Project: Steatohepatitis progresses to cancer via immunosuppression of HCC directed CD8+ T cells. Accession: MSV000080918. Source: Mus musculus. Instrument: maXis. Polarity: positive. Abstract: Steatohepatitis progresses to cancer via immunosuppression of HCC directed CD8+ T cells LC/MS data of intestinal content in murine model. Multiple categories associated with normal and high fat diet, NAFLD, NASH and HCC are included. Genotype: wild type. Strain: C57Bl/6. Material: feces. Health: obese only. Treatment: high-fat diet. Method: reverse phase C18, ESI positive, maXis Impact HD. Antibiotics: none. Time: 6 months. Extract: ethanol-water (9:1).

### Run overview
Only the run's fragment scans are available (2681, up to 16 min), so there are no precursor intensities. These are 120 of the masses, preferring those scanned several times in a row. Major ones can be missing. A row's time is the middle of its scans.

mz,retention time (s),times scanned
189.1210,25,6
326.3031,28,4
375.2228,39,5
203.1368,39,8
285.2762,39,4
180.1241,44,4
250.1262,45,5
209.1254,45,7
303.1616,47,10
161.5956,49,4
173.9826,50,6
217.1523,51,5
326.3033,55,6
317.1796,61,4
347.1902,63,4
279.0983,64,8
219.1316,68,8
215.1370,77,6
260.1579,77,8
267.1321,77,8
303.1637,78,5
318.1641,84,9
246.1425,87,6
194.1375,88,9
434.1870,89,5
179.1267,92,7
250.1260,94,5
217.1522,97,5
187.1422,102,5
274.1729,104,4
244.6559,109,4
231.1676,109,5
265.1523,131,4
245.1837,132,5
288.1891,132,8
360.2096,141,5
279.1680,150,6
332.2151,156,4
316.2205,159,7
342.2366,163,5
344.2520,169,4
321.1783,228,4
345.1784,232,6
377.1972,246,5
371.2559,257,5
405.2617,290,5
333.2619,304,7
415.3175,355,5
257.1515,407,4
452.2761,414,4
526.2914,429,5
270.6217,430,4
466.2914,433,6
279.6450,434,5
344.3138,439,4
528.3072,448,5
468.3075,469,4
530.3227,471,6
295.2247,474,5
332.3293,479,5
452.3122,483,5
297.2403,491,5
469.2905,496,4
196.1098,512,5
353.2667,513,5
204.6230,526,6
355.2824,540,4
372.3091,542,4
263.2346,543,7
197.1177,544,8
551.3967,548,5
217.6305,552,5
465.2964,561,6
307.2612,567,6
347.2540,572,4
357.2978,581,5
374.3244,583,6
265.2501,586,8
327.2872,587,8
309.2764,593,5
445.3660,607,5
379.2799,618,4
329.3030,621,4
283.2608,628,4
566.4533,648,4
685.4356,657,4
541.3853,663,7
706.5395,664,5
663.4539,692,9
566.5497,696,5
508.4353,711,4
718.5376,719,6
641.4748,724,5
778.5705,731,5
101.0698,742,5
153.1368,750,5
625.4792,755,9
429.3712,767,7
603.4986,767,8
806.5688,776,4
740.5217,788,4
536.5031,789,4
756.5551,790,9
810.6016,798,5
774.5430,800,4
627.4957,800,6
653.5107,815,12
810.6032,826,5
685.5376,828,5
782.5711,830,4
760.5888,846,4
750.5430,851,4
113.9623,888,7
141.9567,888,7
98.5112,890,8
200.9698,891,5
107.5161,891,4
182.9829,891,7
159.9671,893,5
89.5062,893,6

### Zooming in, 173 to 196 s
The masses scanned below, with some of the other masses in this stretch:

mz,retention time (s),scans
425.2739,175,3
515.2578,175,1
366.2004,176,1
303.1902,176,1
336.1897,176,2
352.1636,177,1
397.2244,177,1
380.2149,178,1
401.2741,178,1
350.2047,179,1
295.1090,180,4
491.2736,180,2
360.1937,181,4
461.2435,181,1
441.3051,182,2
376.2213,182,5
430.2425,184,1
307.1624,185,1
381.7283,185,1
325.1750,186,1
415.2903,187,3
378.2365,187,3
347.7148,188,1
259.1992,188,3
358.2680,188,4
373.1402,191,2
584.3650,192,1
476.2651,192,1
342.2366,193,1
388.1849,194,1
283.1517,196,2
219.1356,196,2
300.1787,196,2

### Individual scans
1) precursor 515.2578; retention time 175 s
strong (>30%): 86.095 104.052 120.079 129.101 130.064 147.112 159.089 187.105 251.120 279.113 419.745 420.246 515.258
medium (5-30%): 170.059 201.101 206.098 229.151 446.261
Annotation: By mass alone: 130.064 C9H8N+, 86.095 C5H12N+. Often a marker: 130.064 (indole methylene), 86.095 (leucine or isoleucine immonium); isomers are possible.

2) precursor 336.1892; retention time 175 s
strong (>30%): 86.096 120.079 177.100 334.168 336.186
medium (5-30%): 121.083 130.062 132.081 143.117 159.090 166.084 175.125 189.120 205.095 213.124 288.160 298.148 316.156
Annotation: Ion formula probably C17H26N3O4+. A better scan would help confirm this.
Fragment ions: 86.096: C5H12N+ | 120.079: C8H10N+ | 143.117: C7H15N2O+ loss of C10H11NO3 | 159.090: C10H11N2+ loss of C7H15NO4 | 166.084: C9H12NO2+ loss of C8H14N2O2 | 177.100: C10H13N2O+ loss of C7H13NO3 | 189.120: C8H17N2O3+ loss of C9H9NO | 205.095: C11H13N2O2+ loss of C6H13NO2 | 213.124: C15H17O+ loss of C2H9N3O3 | 336.186: C17H26N3O4+ precursor
Ranked candidates for C17H25N3O4 [M+H]+: 9% Phe-Ala-Val, CC(NC(=O)C(N)Cc1ccccc1)C(=O)NC(C(=O)O)C(C)C | 7% Phe-Gly-Leu, CC(C)CC(NC(=O)CNC(=O)C(N)Cc1ccccc1)C(=O)O | 5% Leu-Gly-Phe, CC(C)CC(N)C(=O)NCC(=O)NC(Cc1ccccc1)C(=O)O | 5% Gly-Phe-Ile, CCC(C)C(NC(=O)C(Cc1ccccc1)NC(=O)CN)C(=O)O | 4% Phe-Gly-Ile, CCC(C)C(NC(=O)CNC(=O)C(N)Cc1ccccc1)C(=O)O | 70% other

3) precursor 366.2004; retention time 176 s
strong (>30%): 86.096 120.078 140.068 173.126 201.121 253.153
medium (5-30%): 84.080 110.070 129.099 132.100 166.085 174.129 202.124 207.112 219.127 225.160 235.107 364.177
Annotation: C18H28N3O5+; most likely C18H27N3O5 as [M+H]+. No structure assigned.
Fragment ions: 84.080: C5H10N+ | 86.096: C5H12N+ | 110.070: C5H8N3+ | 132.100: C6H14NO2+ | 140.068: C7H10NO2+ | 166.085: C9H12NO2+ | 173.126: C8H17N2O2+ loss of C10H11NO3 | 201.121: C9H17N2O3+ loss of C9H11NO2 | 207.112: C11H15N2O2+ loss of C7H13NO3 | 225.160: C17H21+ loss of CH7N3O5 | 235.107: C12H15N2O3+ loss of C6H13NO2 | 253.153: C13H21N2O3+ loss of C5H7NO2
Ranked candidates for C18H27N3O5 [M+H]+: 21% Ser-Leu-Phe, CC(C)CC(NC(=O)C(N)CO)C(=O)NC(Cc1ccccc1)C(=O)O | 18% Leu-Ser-Phe, CC(C)CC(N)C(=O)NC(CO)C(=O)NC(Cc1ccccc1)C(=O)O | 5% Ser-Ile-Phe, CCC(C)C(NC(=O)C(N)CO)C(=O)NC(Cc1ccccc1)C(=O)O | 4% Phe-Ser-Leu, CC(C)CC(NC(=O)C(CO)NC(=O)C(N)Cc1ccccc1)C(=O)O | 4% CC(C)CC(NC(=O)C(O)CN)C(=O)NC(Cc1ccccc1)C(=O)O | 48% other

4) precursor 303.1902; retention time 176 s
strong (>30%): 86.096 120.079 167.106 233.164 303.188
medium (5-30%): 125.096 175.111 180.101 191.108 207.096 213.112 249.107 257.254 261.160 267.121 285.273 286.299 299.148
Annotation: Ion formula probably C14H27N2O5+. Another ion of the same compound would help confirm this.
Fragment ions: 86.096: C5H12N+ | 120.079: C8H10N+ | 125.096: C8H13O+ loss of C6H14N2O4 | 167.106: C10H15O2+ loss of C4H12N2O3 | 175.111: C12H15O+ | 207.096: C7H15N2O5+ loss of C7H12 | 303.188: C14H27N2O5+ precursor

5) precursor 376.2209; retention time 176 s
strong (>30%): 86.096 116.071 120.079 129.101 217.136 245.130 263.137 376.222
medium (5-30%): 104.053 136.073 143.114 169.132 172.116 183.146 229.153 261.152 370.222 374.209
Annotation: Ion formula probably C20H30N3O4+. A better scan would help confirm this.
Fragment ions: 86.096: C5H12N+ | 116.071: C5H10NO2+ | 120.079: C8H10N+ | 129.101: C6H13N2O+ | 136.073: C8H10NO+ | 169.132: C9H17N2O+ | 183.146: C10H19N2O+ loss of C10H11NO3 | 229.153: C11H21N2O3+ loss of C9H9NO | 245.130: C19H17+ | 263.137: C14H19N2O3+ loss of C6H11NO | 376.222: C20H30N3O4+ precursor
Ranked candidates for C20H29N3O4 [M+H]+: 13% Phe-Pro-Ile, CCC(C)C(NC(=O)C1CCCN1C(=O)C(N)Cc1ccccc1)C(=O)O | 7% Leu-Phe-Pro, CC(C)CC(N)C(=O)NC(Cc1ccccc1)C(=O)N1CCCC1C(=O)O | 4% Ile-Phe-Pro, CCC(C)C(N)C(=O)NC(Cc1ccccc1)C(=O)N1CCCC1C(=O)O | 76% other

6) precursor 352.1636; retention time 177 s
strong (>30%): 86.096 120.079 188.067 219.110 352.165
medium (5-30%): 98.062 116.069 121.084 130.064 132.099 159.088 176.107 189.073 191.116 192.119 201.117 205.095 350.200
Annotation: Likely H-phe-trp-oh, NC(Cc1ccccc1)C(=O)NC(Cc1c[nH]c2ccccc12)C(=O)O or a close isomer (C20H21N3O3, [M+H]+). Likely class: Carboxylic acids and derivatives.
Fragment ions: 86.096: C5H12N+ | 116.069: C5H10NO2+ | 120.079: C8H10N+ | 130.064: C9H8N+ | 176.107: C11H14NO+ loss of C9H8N2O2 | 188.067: C11H10NO2+ loss of C9H12N2O | 191.116: C11H15N2O+ loss of C9H7NO2 | 205.095: C11H13N2O2+ loss of C9H9NO | 219.110: C12H15N2O2+ loss of C8H7NO | 352.165: C20H22N3O3+ precursor

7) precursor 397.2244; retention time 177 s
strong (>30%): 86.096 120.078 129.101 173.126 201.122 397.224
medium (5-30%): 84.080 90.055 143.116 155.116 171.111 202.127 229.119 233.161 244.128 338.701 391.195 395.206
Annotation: By mass alone: 90.055 C3H8NO2+, 86.096 C5H12N+, 84.080 C5H10N+. Often a marker: 86.096 (leucine or isoleucine immonium); isomers are possible.

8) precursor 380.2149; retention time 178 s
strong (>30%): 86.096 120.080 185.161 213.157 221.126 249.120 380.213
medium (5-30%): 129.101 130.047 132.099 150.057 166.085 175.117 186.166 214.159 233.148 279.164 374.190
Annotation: C19H30N3O5+; most likely C19H29N3O5 as [M+H]+. No structure assigned.
Fragment ions: 86.096: C5H12N+ | 120.080: C8H10N+ | 129.101: C6H13N2O+ | 130.047: C5H8NO3+ | 132.099: C6H14NO2+ | 166.085: C9H12NO2+ | 213.157: C11H21N2O2+ loss of C8H9NO3 | 221.126: C12H17N2O2+ loss of C7H13NO3 | 233.148: C10H21N2O4+ loss of C9H9NO | 249.120: C13H17N2O3+ loss of C6H13NO2 | 380.213: C19H30N3O5+ precursor

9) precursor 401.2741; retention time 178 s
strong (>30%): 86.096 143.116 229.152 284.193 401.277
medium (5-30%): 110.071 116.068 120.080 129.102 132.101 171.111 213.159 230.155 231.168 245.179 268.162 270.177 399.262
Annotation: By mass alone: 129.102 C6H13N2O+, 120.080 C8H10N+, 86.096 C5H12N+. Often a marker: 120.080 (phenylalanine immonium), 86.096 (leucine or isoleucine immonium); isomers are possible.

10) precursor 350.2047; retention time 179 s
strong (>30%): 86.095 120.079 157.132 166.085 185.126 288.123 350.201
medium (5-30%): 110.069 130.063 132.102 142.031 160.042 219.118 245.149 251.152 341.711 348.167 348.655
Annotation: Ion formula probably C18H28N3O4+.
Fragment ions: 86.095: C5H12N+ | 110.069: C5H8N3+ | 120.079: C8H10N+ | 130.063: C9H8N+ | 132.102: C6H14NO2+ | 157.132: C8H17N2O+ loss of C10H11NO3 | 166.085: C9H12NO2+ loss of C9H16N2O2 | 185.126: C9H17N2O2+ loss of C9H11NO2 | 251.152: C17H19N2+ | 350.201: C18H28N3O4+ precursor
Ranked candidates for C18H27N3O4 [M+H]+: 21% Ala-Leu-Phe, CC(C)CC(NC(=O)C(C)N)C(=O)NC(Cc1ccccc1)C(=O)O | 9% Ala-Ile-Phe, CCC(C)C(NC(=O)C(C)N)C(=O)NC(Cc1ccccc1)C(=O)O | 8% Leu-Ala-Phe, CC(C)CC(N)C(=O)NC(C)C(=O)NC(Cc1ccccc1)C(=O)O | 5% Ile-Ala-Phe, CCC(C)C(N)C(=O)NC(C)C(=O)NC(Cc1ccccc1)C(=O)O | 57% other

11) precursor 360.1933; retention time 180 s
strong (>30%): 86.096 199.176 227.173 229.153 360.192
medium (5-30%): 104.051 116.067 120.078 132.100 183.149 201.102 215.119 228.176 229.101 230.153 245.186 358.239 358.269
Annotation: C16H30N3O4S+; most likely C16H29N3O4S as [M+H]+. No structure assigned.
Fragment ions: 86.096: C5H12N+ | 104.051: C4H10NS+ | 120.078: C8H10N+ | 132.100: C6H14NO2+ | 201.102: C9H17N2OS+ loss of C7H13NO3 | 215.119: C10H19N2OS+ loss of C6H11NO3 | 227.173: C12H23N2O2+ loss of C4H7NO2S | 229.101: C15H17S+ | 229.153: C11H21N2O3+ loss of C5H9NOS | 230.153: C15H20NO+ | 360.192: C16H30N3O4S+ precursor
Ranked candidates for C16H29N3O4S [M+H]+: 16% Met-Pro-Ile, CCC(C)C(NC(=O)C1CCCN1C(=O)C(N)CCSC)C(=O)O | 5% Met-Pro-Leu, CSCCC(N)C(=O)N1CCCC1C(=O)NC(CC(C)C)C(=O)O | 79% other

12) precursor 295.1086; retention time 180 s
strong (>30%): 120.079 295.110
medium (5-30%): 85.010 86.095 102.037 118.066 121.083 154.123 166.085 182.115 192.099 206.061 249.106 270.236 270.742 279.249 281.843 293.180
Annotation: Ion formula probably C14H19N2O3S+. A better scan would help confirm this.
Fragment ions: 85.010: C4H5S+ | 86.095: C5H12N+ | 102.037: C4H8NS+ loss of C10H11NO3 | 118.066: C5H12NS+ loss of C9H7NO3 | 120.079: C8H10N+ loss of C6H9NO3S | 166.085: C9H12NO2+ loss of C5H7NOS | 182.115: C10H16NO2+ loss of C4H3NOS | 192.099: C11H14NO2+ loss of C3H5NOS | 206.061: C11H12NOS+ loss of C3H7NO2 | 249.106: C13H17N2OS+ loss of CH2O2 | 295.110: C14H19N2O3S+ precursor

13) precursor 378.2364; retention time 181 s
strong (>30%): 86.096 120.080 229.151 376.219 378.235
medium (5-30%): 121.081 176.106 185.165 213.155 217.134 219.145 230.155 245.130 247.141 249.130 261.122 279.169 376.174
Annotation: Ion formula probably C20H32N3O4+. A better scan would help confirm this.
Fragment ions: 86.096: C5H12N+ | 120.080: C8H10N+ | 176.106: C11H14NO+ | 219.145: C13H19N2O+ loss of C7H13NO3 | 229.151: C11H21N2O3+ loss of C9H11NO | 245.130: C19H17+ | 247.141: C14H19N2O2+ loss of C6H13NO2 | 261.122: C14H17N2O3+ loss of C6H15NO | 279.169: C15H23N2O3+ loss of C5H9NO | 378.235: C20H32N3O4+ precursor

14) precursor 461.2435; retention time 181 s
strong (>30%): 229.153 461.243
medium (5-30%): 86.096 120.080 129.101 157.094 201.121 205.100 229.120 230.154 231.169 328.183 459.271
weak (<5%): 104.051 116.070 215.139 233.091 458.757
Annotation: C20H37N4O6S+; most likely C20H36N4O6S as [M+H]+. No structure assigned. Likely class: Carboxylic acids and derivatives. A better scan would help confirm this.
Fragment ions: 86.096: C5H12N+ | 104.051: C4H10NS+ | 116.070: C5H10NO2+ | 120.080: C8H10N+ | 129.101: C6H13N2O+ | 157.094: C7H13N2O2+ | 201.121: C9H17N2O3+ | 229.120: C15H17O2+ | 229.153: C11H21N2O3+ | 231.169: C11H23N2O3+ | 461.243: C20H37N4O6S+ precursor
Ranked candidates for C20H36N4O6S [M+H]+: 10% CCC(C)C(NC(=O)C1CCCN1C(=O)C(CCSC)NC(=O)C(N)C(C)O)C(=O)O (in silico) | 5% CSCCC(NC(=O)C(N)C(C)O)C(=O)N1CCCC1C(=O)NC(CC(C)C)C(=O)O (in silico) | 85% other

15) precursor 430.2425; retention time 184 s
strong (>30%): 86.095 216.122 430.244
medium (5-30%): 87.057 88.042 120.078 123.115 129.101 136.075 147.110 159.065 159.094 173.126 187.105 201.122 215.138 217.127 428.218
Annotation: [M+H]+ of C21H35NO8; best candidate, uncertain: COC(=O)CCC(=O)OCCN1C(C)(C)CC(OC(=O)CCC(=O)OC)CC1(C)C. A better scan would help confirm this.
Fragment ions: 86.095: C5H12N+ | 123.115: C9H15+ | 136.075: C8H10NO+ | 216.122: C10H18NO4+ | 430.244: C21H36NO8+ precursor
Ranked candidates for C21H35NO8 [M+H]+: 58% COC(=O)CCC(=O)OCCN1C(C)(C)CC(OC(=O)CCC(=O)OC)CC1(C)C | 42% other

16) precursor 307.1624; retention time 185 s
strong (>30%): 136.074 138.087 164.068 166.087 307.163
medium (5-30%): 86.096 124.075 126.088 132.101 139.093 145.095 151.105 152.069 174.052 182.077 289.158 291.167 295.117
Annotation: Ion formula probably C16H23N2O4+. A better scan would help confirm this.
Fragment ions: 86.096: C5H12N+ | 124.075: C7H10NO+ loss of C9H13NO3 | 132.101: C6H14NO2+ loss of C10H9NO2 | 136.074: C8H10NO+ loss of C8H13NO3 | 145.095: C6H13N2O2+ loss of C10H10O2 | 151.105: C5H15N2O3+ loss of C11H8O | 152.069: C8H10NO2+ loss of C8H13NO2 | 164.068: C9H10NO2+ loss of C7H13NO2 | 174.052: C10H8NO2+ loss of C6H15NO2 | 307.163: C16H23N2O4+ precursor

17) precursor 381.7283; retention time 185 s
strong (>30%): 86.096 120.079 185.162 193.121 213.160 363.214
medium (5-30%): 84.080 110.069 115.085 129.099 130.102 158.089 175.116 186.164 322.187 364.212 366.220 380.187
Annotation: By mass alone: 115.085 C5H11N2O+, 86.096 C5H12N+, 84.080 C5H10N+. Often a marker: 86.096 (leucine or isoleucine immonium), 84.080 (lysine or pipecolate immonium); isomers are possible.

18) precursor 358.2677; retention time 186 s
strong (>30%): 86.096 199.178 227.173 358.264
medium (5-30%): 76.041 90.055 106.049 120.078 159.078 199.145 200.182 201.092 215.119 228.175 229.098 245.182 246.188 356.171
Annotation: C18H36N3O4+; most likely C18H35N3O4 as [M+H]+. No structure assigned.
Fragment ions: 86.096: C5H12N+ | 90.055: C3H8NO2+ | 106.049: C3H8NO3+ | 120.078: C8H10N+ | 159.078: C11H11O+ | 199.145: C15H19+ | 199.178: C11H23N2O+ loss of C7H13NO3 | 227.173: C12H23N2O2+ loss of C6H13NO2 | 245.182: C12H25N2O3+ loss of C6H11NO | 358.264: C18H36N3O4+ precursor
Ranked candidates for C18H35N3O4 [M+H]+: 14% Leu-leu-leu, CC(C)CC(N)C(=O)NC(CC(C)C)C(=O)NC(CC(C)C)C(=O)O | 4% Ile-Ile-Ile, CCC(C)C(N)C(=O)NC(C(=O)NC(C(=O)O)C(C)CC)C(C)CC | 3% Ile-Leu-Leu, CCC(C)C(N)C(=O)NC(CC(C)C)C(=O)NC(CC(C)C)C(=O)O | 3% Leu-Ile-Leu, CCC(C)C(NC(=O)C(N)CC(C)C)C(=O)NC(CC(C)C)C(=O)O | 76% other

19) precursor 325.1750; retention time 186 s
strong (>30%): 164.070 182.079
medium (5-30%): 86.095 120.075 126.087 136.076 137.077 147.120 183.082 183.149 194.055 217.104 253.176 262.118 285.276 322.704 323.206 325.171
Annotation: Ion formula probably C16H25N2O5+. Another ion of the same compound would help confirm this.
Fragment ions: 86.095: C5H12N+ | 136.076: C8H10NO+ loss of C8H15NO4 | 164.070: C9H10NO2+ loss of C7H15NO3 | 182.079: C9H12NO3+ loss of C7H13NO2 | 183.149: C10H19N2O+ loss of C6H6O4 | 217.104: C10H17O5+ loss of C6H8N2 | 253.176: C15H25O3+ loss of CN2O2 | 325.171: C16H25N2O5+ precursor

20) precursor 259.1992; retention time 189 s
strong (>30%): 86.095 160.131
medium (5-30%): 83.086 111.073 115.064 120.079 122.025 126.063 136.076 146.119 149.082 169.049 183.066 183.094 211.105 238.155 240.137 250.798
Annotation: By mass alone: 86.095 C5H12N+. Often a marker: 86.095 (leucine or isoleucine immonium); isomers are possible. Tentative formulas, best first: C13H27N2O3+ 0.13.

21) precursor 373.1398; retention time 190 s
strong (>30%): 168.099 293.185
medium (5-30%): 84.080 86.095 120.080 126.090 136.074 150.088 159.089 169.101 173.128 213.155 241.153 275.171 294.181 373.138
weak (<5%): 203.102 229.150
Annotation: By mass alone: 120.080 C8H10N+, 86.095 C5H12N+, 84.080 C5H10N+. Often a marker: 86.095 (leucine or isoleucine immonium); isomers are possible. Tentative formulas, best first: C16H25N2O6S+ 0.10.

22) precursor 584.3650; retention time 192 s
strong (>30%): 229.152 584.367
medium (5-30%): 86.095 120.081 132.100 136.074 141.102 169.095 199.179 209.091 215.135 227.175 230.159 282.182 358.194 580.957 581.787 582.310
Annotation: By mass alone: 86.095 C5H12N+. Often a marker: 86.095 (leucine or isoleucine immonium); isomers are possible.

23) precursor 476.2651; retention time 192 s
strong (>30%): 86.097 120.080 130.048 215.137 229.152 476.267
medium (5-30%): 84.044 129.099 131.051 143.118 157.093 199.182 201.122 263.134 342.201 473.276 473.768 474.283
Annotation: By mass alone: 86.097 C5H12N+, 84.044 C4H6NO+. Often a marker: 86.097 (leucine or isoleucine immonium); isomers are possible.

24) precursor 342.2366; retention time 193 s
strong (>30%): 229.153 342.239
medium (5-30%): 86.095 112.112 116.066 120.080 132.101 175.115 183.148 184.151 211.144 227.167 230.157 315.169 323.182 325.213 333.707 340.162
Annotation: Tentative formulas, best first: C17H32N3O4+ 0.84. Top candidate: [M+H]+ of C17H31N3O4. Assuming C17H32N3O4+: peaks explained: 229.153 C11H21N2O3+, 211.144 C11H19N2O2+, 183.148 C10H19N2O+, 132.101 C6H14NO2+, 120.080 C8H10N+, 112.112 C7H14N+, 86.095 C5H12N+. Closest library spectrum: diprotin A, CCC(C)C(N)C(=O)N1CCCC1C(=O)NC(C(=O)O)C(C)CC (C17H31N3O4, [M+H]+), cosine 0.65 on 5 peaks; too weak to name it.

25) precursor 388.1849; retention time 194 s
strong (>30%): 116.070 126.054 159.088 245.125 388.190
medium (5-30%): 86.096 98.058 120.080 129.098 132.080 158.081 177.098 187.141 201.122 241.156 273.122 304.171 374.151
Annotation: Ion formula probably C20H26N3O5+.
Fragment ions: 86.096: C5H12N+ | 98.058: C5H8NO+ | 116.070: C5H10NO2+ | 120.080: C8H10N+ | 126.054: C6H8NO2+ | 132.080: C9H10N+ | 187.141: C9H19N2O2+ | 201.122: C9H17N2O3+ loss of C11H9NO2 | 241.156: C17H21O+ loss of C3H5N3O4 | 245.125: C14H17N2O2+ loss of C6H9NO3 | 273.122: C15H17N2O3+ loss of C5H9NO2
Ranked candidates for C20H25N3O5 [M+H]+: 8% O=C1CCN(C(=O)NC(Cc2ccccc2)C(=O)N2CCCC2C(=O)O)CC1 | 3% CC(O)CC(=O)NC(Cc1c[nH]c2ccccc12)C(=O)N1CCCC1C(=O)O (in silico) | 89% other

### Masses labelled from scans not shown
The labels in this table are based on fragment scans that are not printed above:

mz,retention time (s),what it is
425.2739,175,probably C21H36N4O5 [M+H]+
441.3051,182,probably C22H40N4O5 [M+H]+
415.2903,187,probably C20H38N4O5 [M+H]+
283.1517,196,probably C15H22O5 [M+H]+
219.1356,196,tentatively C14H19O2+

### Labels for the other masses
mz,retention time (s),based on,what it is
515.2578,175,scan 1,unlabelled
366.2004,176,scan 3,probably C18H27N3O5 [M+H]+
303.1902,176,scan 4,tentatively C14H27N2O5+
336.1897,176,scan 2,tentatively C17H26N3O4+
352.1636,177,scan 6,"likely H-phe-trp-oh or an isomer, C20H21N3O3 [M+H]+"
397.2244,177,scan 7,unlabelled
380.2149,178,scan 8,probably C19H29N3O5 [M+H]+
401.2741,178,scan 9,unlabelled
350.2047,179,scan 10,tentatively C18H28N3O4+
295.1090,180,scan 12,tentatively C14H19N2O3S+
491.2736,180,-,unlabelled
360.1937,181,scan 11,probably C16H29N3O4S [M+H]+
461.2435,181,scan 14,probably C20H36N4O6S [M+H]+
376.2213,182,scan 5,tentatively C20H30N3O4+
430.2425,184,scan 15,"tentatively COC(=O)CCC(=O)OCCN1C(C)(C)CC(OC(=O)CCC(=O)OC)CC1(C)C, C21H35NO8 [M+H]+, usually a lab contaminant"
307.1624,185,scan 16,tentatively C16H23N2O4+
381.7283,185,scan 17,unlabelled
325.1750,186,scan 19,tentatively C16H25N2O5+
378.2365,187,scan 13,tentatively C20H32N3O4+
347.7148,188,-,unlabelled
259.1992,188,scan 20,unlabelled
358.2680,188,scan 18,probably C18H35N3O4 [M+H]+
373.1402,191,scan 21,unlabelled
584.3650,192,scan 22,unlabelled
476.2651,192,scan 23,unlabelled
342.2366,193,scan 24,unlabelled
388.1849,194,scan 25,tentatively C20H26N3O5+
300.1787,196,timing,probably [M+NH4]+ of the molecule that gives 283.1517 (C15H22O5)

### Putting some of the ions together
- At 196 s, 2 masses probably come from one molecule, C15H22O5: 283.1517 [M+H]+ and 300.1787 [M+NH4]+.